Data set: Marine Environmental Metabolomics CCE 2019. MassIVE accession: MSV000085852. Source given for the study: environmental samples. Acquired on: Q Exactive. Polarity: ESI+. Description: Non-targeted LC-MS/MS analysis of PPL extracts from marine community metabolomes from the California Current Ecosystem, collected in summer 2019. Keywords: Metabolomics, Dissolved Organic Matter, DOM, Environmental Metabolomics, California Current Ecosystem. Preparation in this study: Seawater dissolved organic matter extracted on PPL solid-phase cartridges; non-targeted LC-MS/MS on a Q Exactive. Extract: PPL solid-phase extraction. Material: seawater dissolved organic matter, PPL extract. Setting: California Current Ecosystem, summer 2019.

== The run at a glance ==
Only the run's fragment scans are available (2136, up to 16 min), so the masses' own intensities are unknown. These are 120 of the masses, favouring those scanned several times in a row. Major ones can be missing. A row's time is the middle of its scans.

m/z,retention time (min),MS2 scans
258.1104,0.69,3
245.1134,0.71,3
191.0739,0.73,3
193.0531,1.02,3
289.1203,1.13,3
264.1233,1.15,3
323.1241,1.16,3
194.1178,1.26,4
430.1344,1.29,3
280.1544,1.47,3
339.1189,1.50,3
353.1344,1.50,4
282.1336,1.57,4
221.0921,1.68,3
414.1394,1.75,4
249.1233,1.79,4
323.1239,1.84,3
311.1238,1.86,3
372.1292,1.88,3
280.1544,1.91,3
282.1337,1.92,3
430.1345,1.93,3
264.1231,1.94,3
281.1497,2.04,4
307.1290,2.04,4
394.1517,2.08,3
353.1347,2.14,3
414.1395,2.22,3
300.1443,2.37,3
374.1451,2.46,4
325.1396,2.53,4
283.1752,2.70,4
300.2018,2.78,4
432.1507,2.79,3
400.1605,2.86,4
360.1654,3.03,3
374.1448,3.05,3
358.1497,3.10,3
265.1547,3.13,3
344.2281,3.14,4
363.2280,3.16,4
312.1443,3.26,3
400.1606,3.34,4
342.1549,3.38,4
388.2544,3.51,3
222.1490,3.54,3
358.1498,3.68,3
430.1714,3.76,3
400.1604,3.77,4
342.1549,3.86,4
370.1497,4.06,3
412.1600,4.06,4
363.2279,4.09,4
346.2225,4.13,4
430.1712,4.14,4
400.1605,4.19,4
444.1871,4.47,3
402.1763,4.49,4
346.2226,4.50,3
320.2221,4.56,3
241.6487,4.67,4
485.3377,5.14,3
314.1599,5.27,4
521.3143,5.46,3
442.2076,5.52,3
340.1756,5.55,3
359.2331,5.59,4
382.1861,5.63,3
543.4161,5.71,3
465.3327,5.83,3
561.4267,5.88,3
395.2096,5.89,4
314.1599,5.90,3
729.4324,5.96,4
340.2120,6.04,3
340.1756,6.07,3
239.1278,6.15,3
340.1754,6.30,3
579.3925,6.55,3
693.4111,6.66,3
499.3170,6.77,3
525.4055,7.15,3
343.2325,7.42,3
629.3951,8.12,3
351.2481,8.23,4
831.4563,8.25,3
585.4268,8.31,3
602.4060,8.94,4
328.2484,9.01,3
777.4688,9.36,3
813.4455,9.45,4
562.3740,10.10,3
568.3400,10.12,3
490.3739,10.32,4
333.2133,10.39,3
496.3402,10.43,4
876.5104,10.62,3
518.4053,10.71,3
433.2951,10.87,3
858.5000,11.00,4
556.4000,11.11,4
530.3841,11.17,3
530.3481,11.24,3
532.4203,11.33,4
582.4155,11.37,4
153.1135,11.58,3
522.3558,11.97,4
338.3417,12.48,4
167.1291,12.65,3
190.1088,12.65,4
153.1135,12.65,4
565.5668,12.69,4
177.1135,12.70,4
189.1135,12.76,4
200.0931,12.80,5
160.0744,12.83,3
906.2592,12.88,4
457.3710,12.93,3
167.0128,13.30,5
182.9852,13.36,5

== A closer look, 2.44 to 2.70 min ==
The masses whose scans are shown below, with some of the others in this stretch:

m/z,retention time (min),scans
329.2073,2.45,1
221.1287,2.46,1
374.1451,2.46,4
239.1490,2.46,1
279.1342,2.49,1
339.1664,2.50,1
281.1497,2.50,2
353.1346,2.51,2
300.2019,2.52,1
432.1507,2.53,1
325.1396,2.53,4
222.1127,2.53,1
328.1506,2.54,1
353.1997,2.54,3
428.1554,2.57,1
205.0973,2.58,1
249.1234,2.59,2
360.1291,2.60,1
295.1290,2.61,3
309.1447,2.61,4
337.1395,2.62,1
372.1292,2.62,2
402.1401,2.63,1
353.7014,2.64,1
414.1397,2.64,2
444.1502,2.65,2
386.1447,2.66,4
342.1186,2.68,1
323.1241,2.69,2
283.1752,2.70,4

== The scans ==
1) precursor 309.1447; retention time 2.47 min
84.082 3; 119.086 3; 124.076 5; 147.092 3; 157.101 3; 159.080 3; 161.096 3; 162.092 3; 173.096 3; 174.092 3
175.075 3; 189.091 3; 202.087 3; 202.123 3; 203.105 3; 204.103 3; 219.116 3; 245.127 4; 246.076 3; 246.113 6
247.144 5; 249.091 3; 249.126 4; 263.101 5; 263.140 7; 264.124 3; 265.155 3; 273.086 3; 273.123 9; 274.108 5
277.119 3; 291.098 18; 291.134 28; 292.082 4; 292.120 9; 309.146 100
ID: Ion formula C15H21N2O5+; adduct and structure open. Confidence 0.99.
Annotated peaks: m/z 309.146 precursor | m/z 292.120 C15H18NO5+ loss of NH3 | m/z 291.134 C15H19N2O4+ loss of H2O | m/z 277.119 C14H17N2O4+ loss of CH4O | m/z 274.108 C15H16NO4+ loss of H2O + NH3 | m/z 273.123 C15H17N2O3+ loss of 2 H2O | m/z 265.155 C14H21N2O3+ loss of CO2 | m/z 264.124 C14H18NO4+ loss of CH3NO | m/z 263.140 C14H19N2O3+ loss of CH2O2 | m/z 247.144 C14H19N2O2+ loss of CH2O3 | m/z 246.113 C14H16NO3+ loss of CH5NO2 | m/z 246.076 C13H12NO4+ | m/z 204.103 C12H14NO2+ | m/z 202.123 C13H16NO+ | m/z 202.087 C12H12NO2+ | m/z 189.091 C12H13O2+ | m/z 174.092 C11H12NO+ | m/z 173.096 C12H13O+ | m/z 162.092 C10H12NO+ | m/z 161.096 C11H13O+ | m/z 159.080 C11H11O+ | m/z 157.101 C12H13+ | m/z 147.092 C9H11N2+ | m/z 124.076 C7H10NO+ | m/z 119.086 C9H11+ | m/z 84.082 C5H10N+

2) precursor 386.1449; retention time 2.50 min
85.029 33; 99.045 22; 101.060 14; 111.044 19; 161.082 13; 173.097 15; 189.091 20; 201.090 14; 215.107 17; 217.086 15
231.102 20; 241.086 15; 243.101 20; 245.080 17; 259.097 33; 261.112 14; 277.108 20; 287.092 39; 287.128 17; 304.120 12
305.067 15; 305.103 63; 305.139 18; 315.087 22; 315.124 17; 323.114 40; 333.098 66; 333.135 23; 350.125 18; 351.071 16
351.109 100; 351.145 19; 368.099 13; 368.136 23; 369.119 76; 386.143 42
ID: Ion formula C17H24NO9+; adduct and structure open. Confidence 1.00.
Annotated peaks: m/z 386.143 precursor | m/z 369.119 C17H21O9+ loss of NH3 | m/z 368.136 C17H22NO8+ loss of H2O | m/z 351.109 C17H19O8+ loss of H2O + NH3 | m/z 350.125 C17H20NO7+ loss of 2 H2O | m/z 333.098 C17H17O7+ loss of 2 H2O + NH3 | m/z 323.114 C16H19O7+ loss of CH5NO2 | m/z 315.087 C17H15O6+ | m/z 305.103 C16H17O6+ | m/z 305.067 C15H13O7+ | m/z 304.120 C16H18NO5+ | m/z 287.092 C16H15O5+ | m/z 277.108 C15H17O5+ | m/z 261.112 C15H17O4+ | m/z 259.097 C15H15O4+ | m/z 241.086 C15H13O3+ | m/z 231.102 C14H15O3+ | m/z 217.086 C13H13O3+ | m/z 215.107 C14H15O2+ | m/z 173.097 C12H13O+ | m/z 161.082 C7H13O4+ | m/z 111.044 C6H7O2+ | m/z 101.060 C5H9O2+ | m/z 99.045 C5H7O2+ | m/z 85.029 C4H5O2+

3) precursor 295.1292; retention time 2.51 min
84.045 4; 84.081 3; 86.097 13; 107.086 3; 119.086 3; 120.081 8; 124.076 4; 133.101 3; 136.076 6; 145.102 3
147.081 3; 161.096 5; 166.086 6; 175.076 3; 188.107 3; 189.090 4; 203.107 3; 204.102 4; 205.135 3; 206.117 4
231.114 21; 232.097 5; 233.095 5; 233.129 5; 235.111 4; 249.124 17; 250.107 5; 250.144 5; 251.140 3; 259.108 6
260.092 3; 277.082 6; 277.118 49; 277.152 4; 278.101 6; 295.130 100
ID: Ion formula C14H19N2O5+; adduct and structure open.

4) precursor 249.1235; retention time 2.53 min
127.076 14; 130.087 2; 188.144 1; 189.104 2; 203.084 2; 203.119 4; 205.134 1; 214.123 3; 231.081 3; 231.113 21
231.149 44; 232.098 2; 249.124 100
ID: Ion formula C13H17N2O3+; adduct and structure open.

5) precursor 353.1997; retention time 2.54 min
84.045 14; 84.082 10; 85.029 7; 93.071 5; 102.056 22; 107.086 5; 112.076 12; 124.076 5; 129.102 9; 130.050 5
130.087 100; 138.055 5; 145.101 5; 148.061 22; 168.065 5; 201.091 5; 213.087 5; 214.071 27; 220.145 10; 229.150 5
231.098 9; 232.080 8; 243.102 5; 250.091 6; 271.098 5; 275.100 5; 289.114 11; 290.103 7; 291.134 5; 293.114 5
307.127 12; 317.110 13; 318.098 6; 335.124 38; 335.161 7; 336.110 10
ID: By mass alone: 138.055 C7H8NO2+, 130.087 C6H12NO2+, 130.050 C5H8NO3+, 129.102 C6H13N2O+, 112.076 C6H10NO+, 102.056 C4H8NO2+, 93.071 C7H9+, 85.029 C4H5O2+, 84.082 C5H10N+, 84.045 C4H6NO+. No confident formula. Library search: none.

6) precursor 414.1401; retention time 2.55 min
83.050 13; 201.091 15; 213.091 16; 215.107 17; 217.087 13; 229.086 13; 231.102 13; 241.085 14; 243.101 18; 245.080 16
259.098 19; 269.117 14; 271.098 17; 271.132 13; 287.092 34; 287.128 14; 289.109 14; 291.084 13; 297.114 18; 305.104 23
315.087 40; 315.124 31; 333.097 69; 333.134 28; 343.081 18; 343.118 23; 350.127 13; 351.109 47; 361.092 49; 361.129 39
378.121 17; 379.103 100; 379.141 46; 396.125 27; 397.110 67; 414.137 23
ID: C18H24NO10+; most likely C18H20O10 as [M+NH4]+. No structure assigned. Confidence 0.89.
Annotated peaks: m/z 414.137 precursor | m/z 379.103 C18H19O9+ loss of H2O + NH3 | m/z 378.121 C18H20NO8+ loss of 2 H2O | m/z 361.092 C18H17O8+ loss of 2 H2O + NH3 | m/z 351.109 C17H19O8+ loss of CH5NO2 | m/z 333.097 C17H17O7+ | m/z 315.087 C17H15O6+ | m/z 305.104 C16H17O6+ | m/z 289.109 C16H17O5+ | m/z 287.128 C17H19O4+ | m/z 287.092 C16H15O5+ | m/z 271.098 C16H15O4+ | m/z 269.117 C17H17O3+ | m/z 259.098 C15H15O4+ | m/z 231.102 C14H15O3+ | m/z 229.086 C14H13O3+ | m/z 217.087 C13H13O3+ | m/z 215.107 C14H15O2+ | m/z 201.091 C13H13O2+ | m/z 83.050 C5H7O+

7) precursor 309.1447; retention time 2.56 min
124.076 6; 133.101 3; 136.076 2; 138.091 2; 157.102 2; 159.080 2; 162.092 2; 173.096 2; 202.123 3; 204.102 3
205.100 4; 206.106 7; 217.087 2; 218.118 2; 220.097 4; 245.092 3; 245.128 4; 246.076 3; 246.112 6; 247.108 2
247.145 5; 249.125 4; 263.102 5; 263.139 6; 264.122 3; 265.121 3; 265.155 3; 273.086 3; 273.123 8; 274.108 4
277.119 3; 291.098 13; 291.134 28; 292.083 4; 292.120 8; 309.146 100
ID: Ion formula C15H21N2O5+; adduct and structure open. Confidence 0.99.
Annotated peaks: m/z 309.146 precursor | m/z 292.120 C15H18NO5+ loss of NH3 | m/z 291.134 C15H19N2O4+ loss of H2O | m/z 277.119 C14H17N2O4+ loss of CH4O | m/z 274.108 C15H16NO4+ loss of H2O + NH3 | m/z 265.155 C14H21N2O3+ loss of CO2 | m/z 263.139 C14H19N2O3+ loss of CH2O2 | m/z 249.125 C13H17N2O3+ loss of C2H4O2 | m/z 247.145 C14H19N2O2+ loss of CH2O3 | m/z 247.108 C13H15N2O3+ loss of C2H6O2 | m/z 246.076 C13H12NO4+ | m/z 245.092 C13H13N2O3+ | m/z 220.097 C12H14NO3+ loss of C3H7NO2 | m/z 218.118 C13H16NO2+ loss of C2H5NO3 | m/z 217.087 C13H13O3+ loss of C2H8N2O2 | m/z 206.106 C11H14N2O2+• | m/z 204.102 C12H14NO2+ | m/z 202.123 C13H16NO+ | m/z 173.096 C12H13O+ | m/z 162.092 C10H12NO+ | m/z 159.080 C11H11O+ | m/z 157.102 C12H13+ | m/z 138.091 C8H12NO+ | m/z 136.076 C8H10NO+ | m/z 124.076 C7H10NO+

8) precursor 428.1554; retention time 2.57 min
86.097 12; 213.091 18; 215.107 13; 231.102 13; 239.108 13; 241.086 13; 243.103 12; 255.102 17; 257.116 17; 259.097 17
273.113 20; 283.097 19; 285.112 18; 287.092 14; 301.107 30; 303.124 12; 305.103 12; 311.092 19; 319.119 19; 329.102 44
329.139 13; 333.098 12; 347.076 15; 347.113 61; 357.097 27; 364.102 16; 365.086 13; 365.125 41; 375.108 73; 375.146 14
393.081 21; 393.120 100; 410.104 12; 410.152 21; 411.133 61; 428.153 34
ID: C19H26NO10+; most likely C19H22O10 as [M+NH4]+. No structure assigned. Confidence 0.87.
Annotated peaks: m/z 428.153 precursor | m/z 393.120 C19H21O9+ loss of H2O + NH3 | m/z 375.108 C19H19O8+ loss of 2 H2O + NH3 | m/z 365.125 C18H21O8+ loss of CH5NO2 | m/z 357.097 C19H17O7+ | m/z 347.113 C18H19O7+ | m/z 333.098 C17H17O7+ | m/z 329.102 C18H17O6+ | m/z 319.119 C17H19O6+ | m/z 311.092 C18H15O5+ | m/z 305.103 C16H17O6+ | m/z 303.124 C17H19O5+ | m/z 301.107 C17H17O5+ | m/z 287.092 C16H15O5+ | m/z 285.112 C17H17O4+ | m/z 283.097 C17H15O4+ | m/z 273.113 C16H17O4+ | m/z 259.097 C15H15O4+ | m/z 255.102 C16H15O3+ | m/z 243.103 C15H15O3+ | m/z 239.108 C16H15O2+ | m/z 231.102 C14H15O3+ | m/z 215.107 C14H15O2+ | m/z 213.091 C14H13O2+

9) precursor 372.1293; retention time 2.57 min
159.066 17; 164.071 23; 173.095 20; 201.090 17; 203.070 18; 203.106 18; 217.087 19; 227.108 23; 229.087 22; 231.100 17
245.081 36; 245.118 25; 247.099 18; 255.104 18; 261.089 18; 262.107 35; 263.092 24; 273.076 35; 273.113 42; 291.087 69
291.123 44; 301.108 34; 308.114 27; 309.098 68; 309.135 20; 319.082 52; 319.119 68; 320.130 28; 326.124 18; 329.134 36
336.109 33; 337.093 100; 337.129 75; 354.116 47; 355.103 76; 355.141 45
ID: Ion formula C16H22NO9+; adduct and structure open. Confidence 1.00.
Annotated peaks: m/z 355.103 C16H19O9+ loss of NH3 | m/z 337.093 C16H17O8+ loss of H2O + NH3 | m/z 336.109 C16H18NO7+ loss of 2 H2O | m/z 326.124 C15H20NO7+ loss of CH2O2 | m/z 319.082 C16H15O7+ loss of 2 H2O + NH3 | m/z 309.098 C15H17O7+ loss of CH5NO2 | m/z 308.114 C15H18NO6+ loss of CH2O2 + H2O | m/z 291.087 C15H15O6+ | m/z 273.076 C15H13O5+ | m/z 263.092 C14H15O5+ | m/z 262.107 C14H16NO4+ | m/z 245.118 C15H17O3+ | m/z 229.087 C14H13O3+ | m/z 227.108 C15H15O2+ | m/z 217.087 C13H13O3+ | m/z 203.070 C12H11O3+ | m/z 164.071 C9H10NO2+ | m/z 159.066 C7H11O4+

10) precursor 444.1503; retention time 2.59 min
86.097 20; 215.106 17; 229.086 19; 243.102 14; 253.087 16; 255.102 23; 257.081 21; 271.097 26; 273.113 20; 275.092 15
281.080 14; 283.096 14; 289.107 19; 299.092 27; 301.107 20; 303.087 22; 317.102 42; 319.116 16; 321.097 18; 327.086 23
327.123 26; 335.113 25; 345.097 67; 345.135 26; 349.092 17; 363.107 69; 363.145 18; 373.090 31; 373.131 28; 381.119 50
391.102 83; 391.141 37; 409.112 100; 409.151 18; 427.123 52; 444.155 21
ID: C19H26NO11+; most likely C19H22O11 as [M+NH4]+. No structure assigned.

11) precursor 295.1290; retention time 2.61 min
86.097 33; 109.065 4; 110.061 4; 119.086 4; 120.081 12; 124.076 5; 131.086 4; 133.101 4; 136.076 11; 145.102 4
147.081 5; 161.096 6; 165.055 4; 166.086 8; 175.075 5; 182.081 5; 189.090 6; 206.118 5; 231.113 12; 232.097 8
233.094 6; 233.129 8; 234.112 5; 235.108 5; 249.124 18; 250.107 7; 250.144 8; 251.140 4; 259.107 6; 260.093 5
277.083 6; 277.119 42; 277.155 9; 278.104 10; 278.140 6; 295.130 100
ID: C14H19N2O5+; most likely C14H18N2O5 as [M+H]+. No structure assigned. Confidence 0.80.
Annotated peaks: m/z 295.130 precursor | m/z 278.104 C14H16NO5+ loss of NH3 | m/z 277.119 C14H17N2O4+ loss of H2O | m/z 260.093 C14H14NO4+ loss of H2O + NH3 | m/z 251.140 C13H19N2O3+ loss of CO2 | m/z 249.124 C13H17N2O3+ loss of CH2O2 | m/z 235.108 C12H15N2O3+ loss of C2H4O2 | m/z 234.112 C13H16NO3+ loss of CH3NO2 | m/z 233.129 C13H17N2O2+ loss of CH2O3 | m/z 232.097 C13H14NO3+ loss of CH5NO2 | m/z 231.113 C13H15N2O2+ loss of CH2O2 + H2O | m/z 206.118 C12H16NO2+ loss of C2H3NO3 | m/z 182.081 C9H12NO3+ | m/z 166.086 C9H12NO2+ | m/z 165.055 C9H9O3+ | m/z 147.081 C10H11O+ | m/z 136.076 C8H10NO+ | m/z 131.086 C10H11+ | m/z 124.076 C7H10NO+ | m/z 120.081 C8H10N+ | m/z 119.086 C9H11+ | m/z 110.061 C6H8NO+ | m/z 109.065 C7H9O+ | m/z 86.097 C5H12N+

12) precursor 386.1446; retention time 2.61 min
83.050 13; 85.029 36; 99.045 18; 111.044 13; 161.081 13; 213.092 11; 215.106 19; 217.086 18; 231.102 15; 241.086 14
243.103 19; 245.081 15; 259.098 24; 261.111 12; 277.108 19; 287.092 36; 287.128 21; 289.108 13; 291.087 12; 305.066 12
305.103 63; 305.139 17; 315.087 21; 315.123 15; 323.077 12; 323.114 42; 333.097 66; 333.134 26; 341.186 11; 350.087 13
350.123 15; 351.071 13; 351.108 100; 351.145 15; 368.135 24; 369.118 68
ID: Ion formula C17H24NO9+; adduct and structure open. Confidence 1.00.
Annotated peaks: m/z 368.135 C17H22NO8+ loss of H2O | m/z 351.108 C17H19O8+ loss of H2O + NH3 | m/z 333.097 C17H17O7+ loss of 2 H2O + NH3 | m/z 323.114 C16H19O7+ loss of CH5NO2 | m/z 323.077 C15H15O8+ | m/z 315.087 C17H15O6+ | m/z 305.103 C16H17O6+ | m/z 305.066 C15H13O7+ | m/z 291.087 C15H15O6+ | m/z 289.108 C16H17O5+ | m/z 287.092 C16H15O5+ | m/z 277.108 C15H17O5+ | m/z 259.098 C15H15O4+ | m/z 243.103 C15H15O3+ | m/z 231.102 C14H15O3+ | m/z 217.086 C13H13O3+ | m/z 213.092 C14H13O2+ | m/z 161.081 C7H13O4+ | m/z 111.044 C6H7O2+ | m/z 99.045 C5H7O2+ | m/z 85.029 C4H5O2+ | m/z 83.050 C5H7O+

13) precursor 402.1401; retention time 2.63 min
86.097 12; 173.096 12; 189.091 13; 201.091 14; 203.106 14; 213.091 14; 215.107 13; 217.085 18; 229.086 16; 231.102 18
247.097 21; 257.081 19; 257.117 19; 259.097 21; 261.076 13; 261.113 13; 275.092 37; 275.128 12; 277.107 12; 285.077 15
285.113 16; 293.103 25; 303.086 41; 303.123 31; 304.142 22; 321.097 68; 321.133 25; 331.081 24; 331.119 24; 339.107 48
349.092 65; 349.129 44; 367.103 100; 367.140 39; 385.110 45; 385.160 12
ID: C17H24NO10+; most likely C17H20O10 as [M+NH4]+. No structure assigned.

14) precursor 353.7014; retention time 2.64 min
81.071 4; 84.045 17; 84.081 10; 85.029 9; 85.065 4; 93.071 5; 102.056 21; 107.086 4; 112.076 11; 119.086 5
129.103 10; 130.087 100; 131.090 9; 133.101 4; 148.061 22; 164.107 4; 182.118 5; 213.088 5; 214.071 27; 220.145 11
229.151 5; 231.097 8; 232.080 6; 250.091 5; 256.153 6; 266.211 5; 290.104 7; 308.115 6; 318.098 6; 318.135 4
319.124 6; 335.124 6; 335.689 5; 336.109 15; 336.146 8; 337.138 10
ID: By mass alone: 130.087 C6H12NO2+, 129.103 C6H13N2O+, 112.076 C6H10NO+, 102.056 C4H8NO2+, 85.029 C4H5O2+, 84.081 C5H10N+, 84.045 C4H6NO+. No confident formula. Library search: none.

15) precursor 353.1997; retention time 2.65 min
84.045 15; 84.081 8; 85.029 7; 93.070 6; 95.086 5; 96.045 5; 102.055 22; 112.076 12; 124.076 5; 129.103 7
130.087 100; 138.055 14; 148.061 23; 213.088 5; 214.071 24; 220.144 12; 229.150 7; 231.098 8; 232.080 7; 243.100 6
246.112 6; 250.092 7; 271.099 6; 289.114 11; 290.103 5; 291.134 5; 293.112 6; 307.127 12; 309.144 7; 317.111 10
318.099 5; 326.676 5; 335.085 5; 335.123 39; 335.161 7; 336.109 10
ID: Ion formula probably C15H30NO8+. What was isolated is the M+1 isotope of that ion. Confidence 0.66.

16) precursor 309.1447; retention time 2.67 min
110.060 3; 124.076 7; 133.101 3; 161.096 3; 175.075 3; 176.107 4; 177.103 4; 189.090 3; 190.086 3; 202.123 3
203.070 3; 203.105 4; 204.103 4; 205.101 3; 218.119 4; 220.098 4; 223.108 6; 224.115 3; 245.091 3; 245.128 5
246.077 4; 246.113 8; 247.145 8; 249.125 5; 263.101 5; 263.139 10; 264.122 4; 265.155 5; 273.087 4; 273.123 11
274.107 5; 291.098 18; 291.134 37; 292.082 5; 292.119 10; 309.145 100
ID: Ion formula C15H21N2O5+; adduct and structure open. Confidence 0.99.
Annotated peaks: m/z 309.145 precursor | m/z 292.119 C15H18NO5+ loss of NH3 | m/z 291.134 C15H19N2O4+ loss of H2O | m/z 265.155 C14H21N2O3+ loss of CO2 | m/z 263.139 C14H19N2O3+ loss of CH2O2 | m/z 249.125 C13H17N2O3+ loss of C2H4O2 | m/z 247.145 C14H19N2O2+ loss of CH2O3 | m/z 246.113 C14H16NO3+ loss of CH5NO2 | m/z 246.077 C13H12NO4+ | m/z 223.108 C11H15N2O3+ loss of C4H6O2 | m/z 220.098 C12H14NO3+ loss of C3H7NO2 | m/z 218.119 C13H16NO2+ loss of C2H5NO3 | m/z 204.103 C12H14NO2+ | m/z 202.123 C13H16NO+ | m/z 190.086 C11H12NO2+ | m/z 177.103 C10H13N2O+ | m/z 176.107 C11H14NO+ | m/z 175.075 C11H11O2+ | m/z 161.096 C11H13O+ | m/z 124.076 C7H10NO+ | m/z 110.060 C6H8NO+

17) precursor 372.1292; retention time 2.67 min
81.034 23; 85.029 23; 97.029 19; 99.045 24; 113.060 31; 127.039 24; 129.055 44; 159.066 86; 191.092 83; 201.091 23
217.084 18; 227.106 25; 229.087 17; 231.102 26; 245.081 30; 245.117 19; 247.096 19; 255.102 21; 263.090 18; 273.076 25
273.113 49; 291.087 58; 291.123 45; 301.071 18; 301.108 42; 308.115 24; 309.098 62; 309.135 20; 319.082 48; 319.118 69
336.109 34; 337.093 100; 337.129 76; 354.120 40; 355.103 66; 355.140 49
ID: Ion formula C16H22NO9+; adduct and structure open. Confidence 1.00.
Annotated peaks: m/z 355.103 C16H19O9+ loss of NH3 | m/z 354.120 C16H20NO8+ loss of H2O | m/z 337.093 C16H17O8+ loss of H2O + NH3 | m/z 336.109 C16H18NO7+ loss of 2 H2O | m/z 319.082 C16H15O7+ loss of 2 H2O + NH3 | m/z 309.098 C15H17O7+ loss of CH5NO2 | m/z 308.115 C15H18NO6+ loss of CH2O2 + H2O | m/z 301.071 C16H13O6+ | m/z 291.087 C15H15O6+ | m/z 273.076 C15H13O5+ | m/z 245.117 C15H17O3+ | m/z 245.081 C14H13O4+ | m/z 231.102 C14H15O3+ | m/z 229.087 C14H13O3+ | m/z 201.091 C13H13O2+ | m/z 191.092 C8H15O5+ | m/z 159.066 C7H11O4+ | m/z 129.055 C6H9O3+ | m/z 127.039 C6H7O3+ | m/z 113.060 C6H9O2+ | m/z 99.045 C5H7O2+ | m/z 97.029 C5H5O2+ | m/z 85.029 C4H5O2+ | m/z 81.034 C5H5O+

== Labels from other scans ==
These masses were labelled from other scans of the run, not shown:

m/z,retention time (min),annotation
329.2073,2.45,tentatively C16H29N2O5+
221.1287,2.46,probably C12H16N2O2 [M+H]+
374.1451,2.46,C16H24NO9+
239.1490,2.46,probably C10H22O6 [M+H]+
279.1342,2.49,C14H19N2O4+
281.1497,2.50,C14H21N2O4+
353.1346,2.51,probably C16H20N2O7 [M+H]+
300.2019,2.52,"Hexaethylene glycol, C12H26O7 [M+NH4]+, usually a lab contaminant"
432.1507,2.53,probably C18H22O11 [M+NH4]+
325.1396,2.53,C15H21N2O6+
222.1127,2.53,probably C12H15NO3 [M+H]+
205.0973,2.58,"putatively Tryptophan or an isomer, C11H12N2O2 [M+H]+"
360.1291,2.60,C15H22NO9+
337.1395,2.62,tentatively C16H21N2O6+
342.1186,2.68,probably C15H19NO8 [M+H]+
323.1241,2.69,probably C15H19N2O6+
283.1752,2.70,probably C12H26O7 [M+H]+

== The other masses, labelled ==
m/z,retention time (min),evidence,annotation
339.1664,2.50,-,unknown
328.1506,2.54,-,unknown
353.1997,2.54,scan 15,perhaps an isotope peak of C15H30NO8+
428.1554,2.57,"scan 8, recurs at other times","probably C19H22O10 [M+NH4]+ (perhaps background, or a peak's tail)"
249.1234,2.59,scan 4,probably C13H17N2O3+
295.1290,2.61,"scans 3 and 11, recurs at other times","probably C14H18N2O5 [M+H]+ (perhaps background, or a peak's tail)"
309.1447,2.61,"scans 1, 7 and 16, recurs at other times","C15H21N2O5+ (perhaps background, or a peak's tail)"
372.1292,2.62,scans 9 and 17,C16H22NO9+
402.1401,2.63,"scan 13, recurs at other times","probably C17H20O10 [M+NH4]+ (perhaps background, or a peak's tail)"
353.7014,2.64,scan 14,unknown
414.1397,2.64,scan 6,probably C18H20O10 [M+NH4]+
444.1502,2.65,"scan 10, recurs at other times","probably C19H22O11 [M+NH4]+ (perhaps background, or a peak's tail)"
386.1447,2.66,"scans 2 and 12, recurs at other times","C17H24NO9+ (perhaps background, or a peak's tail)"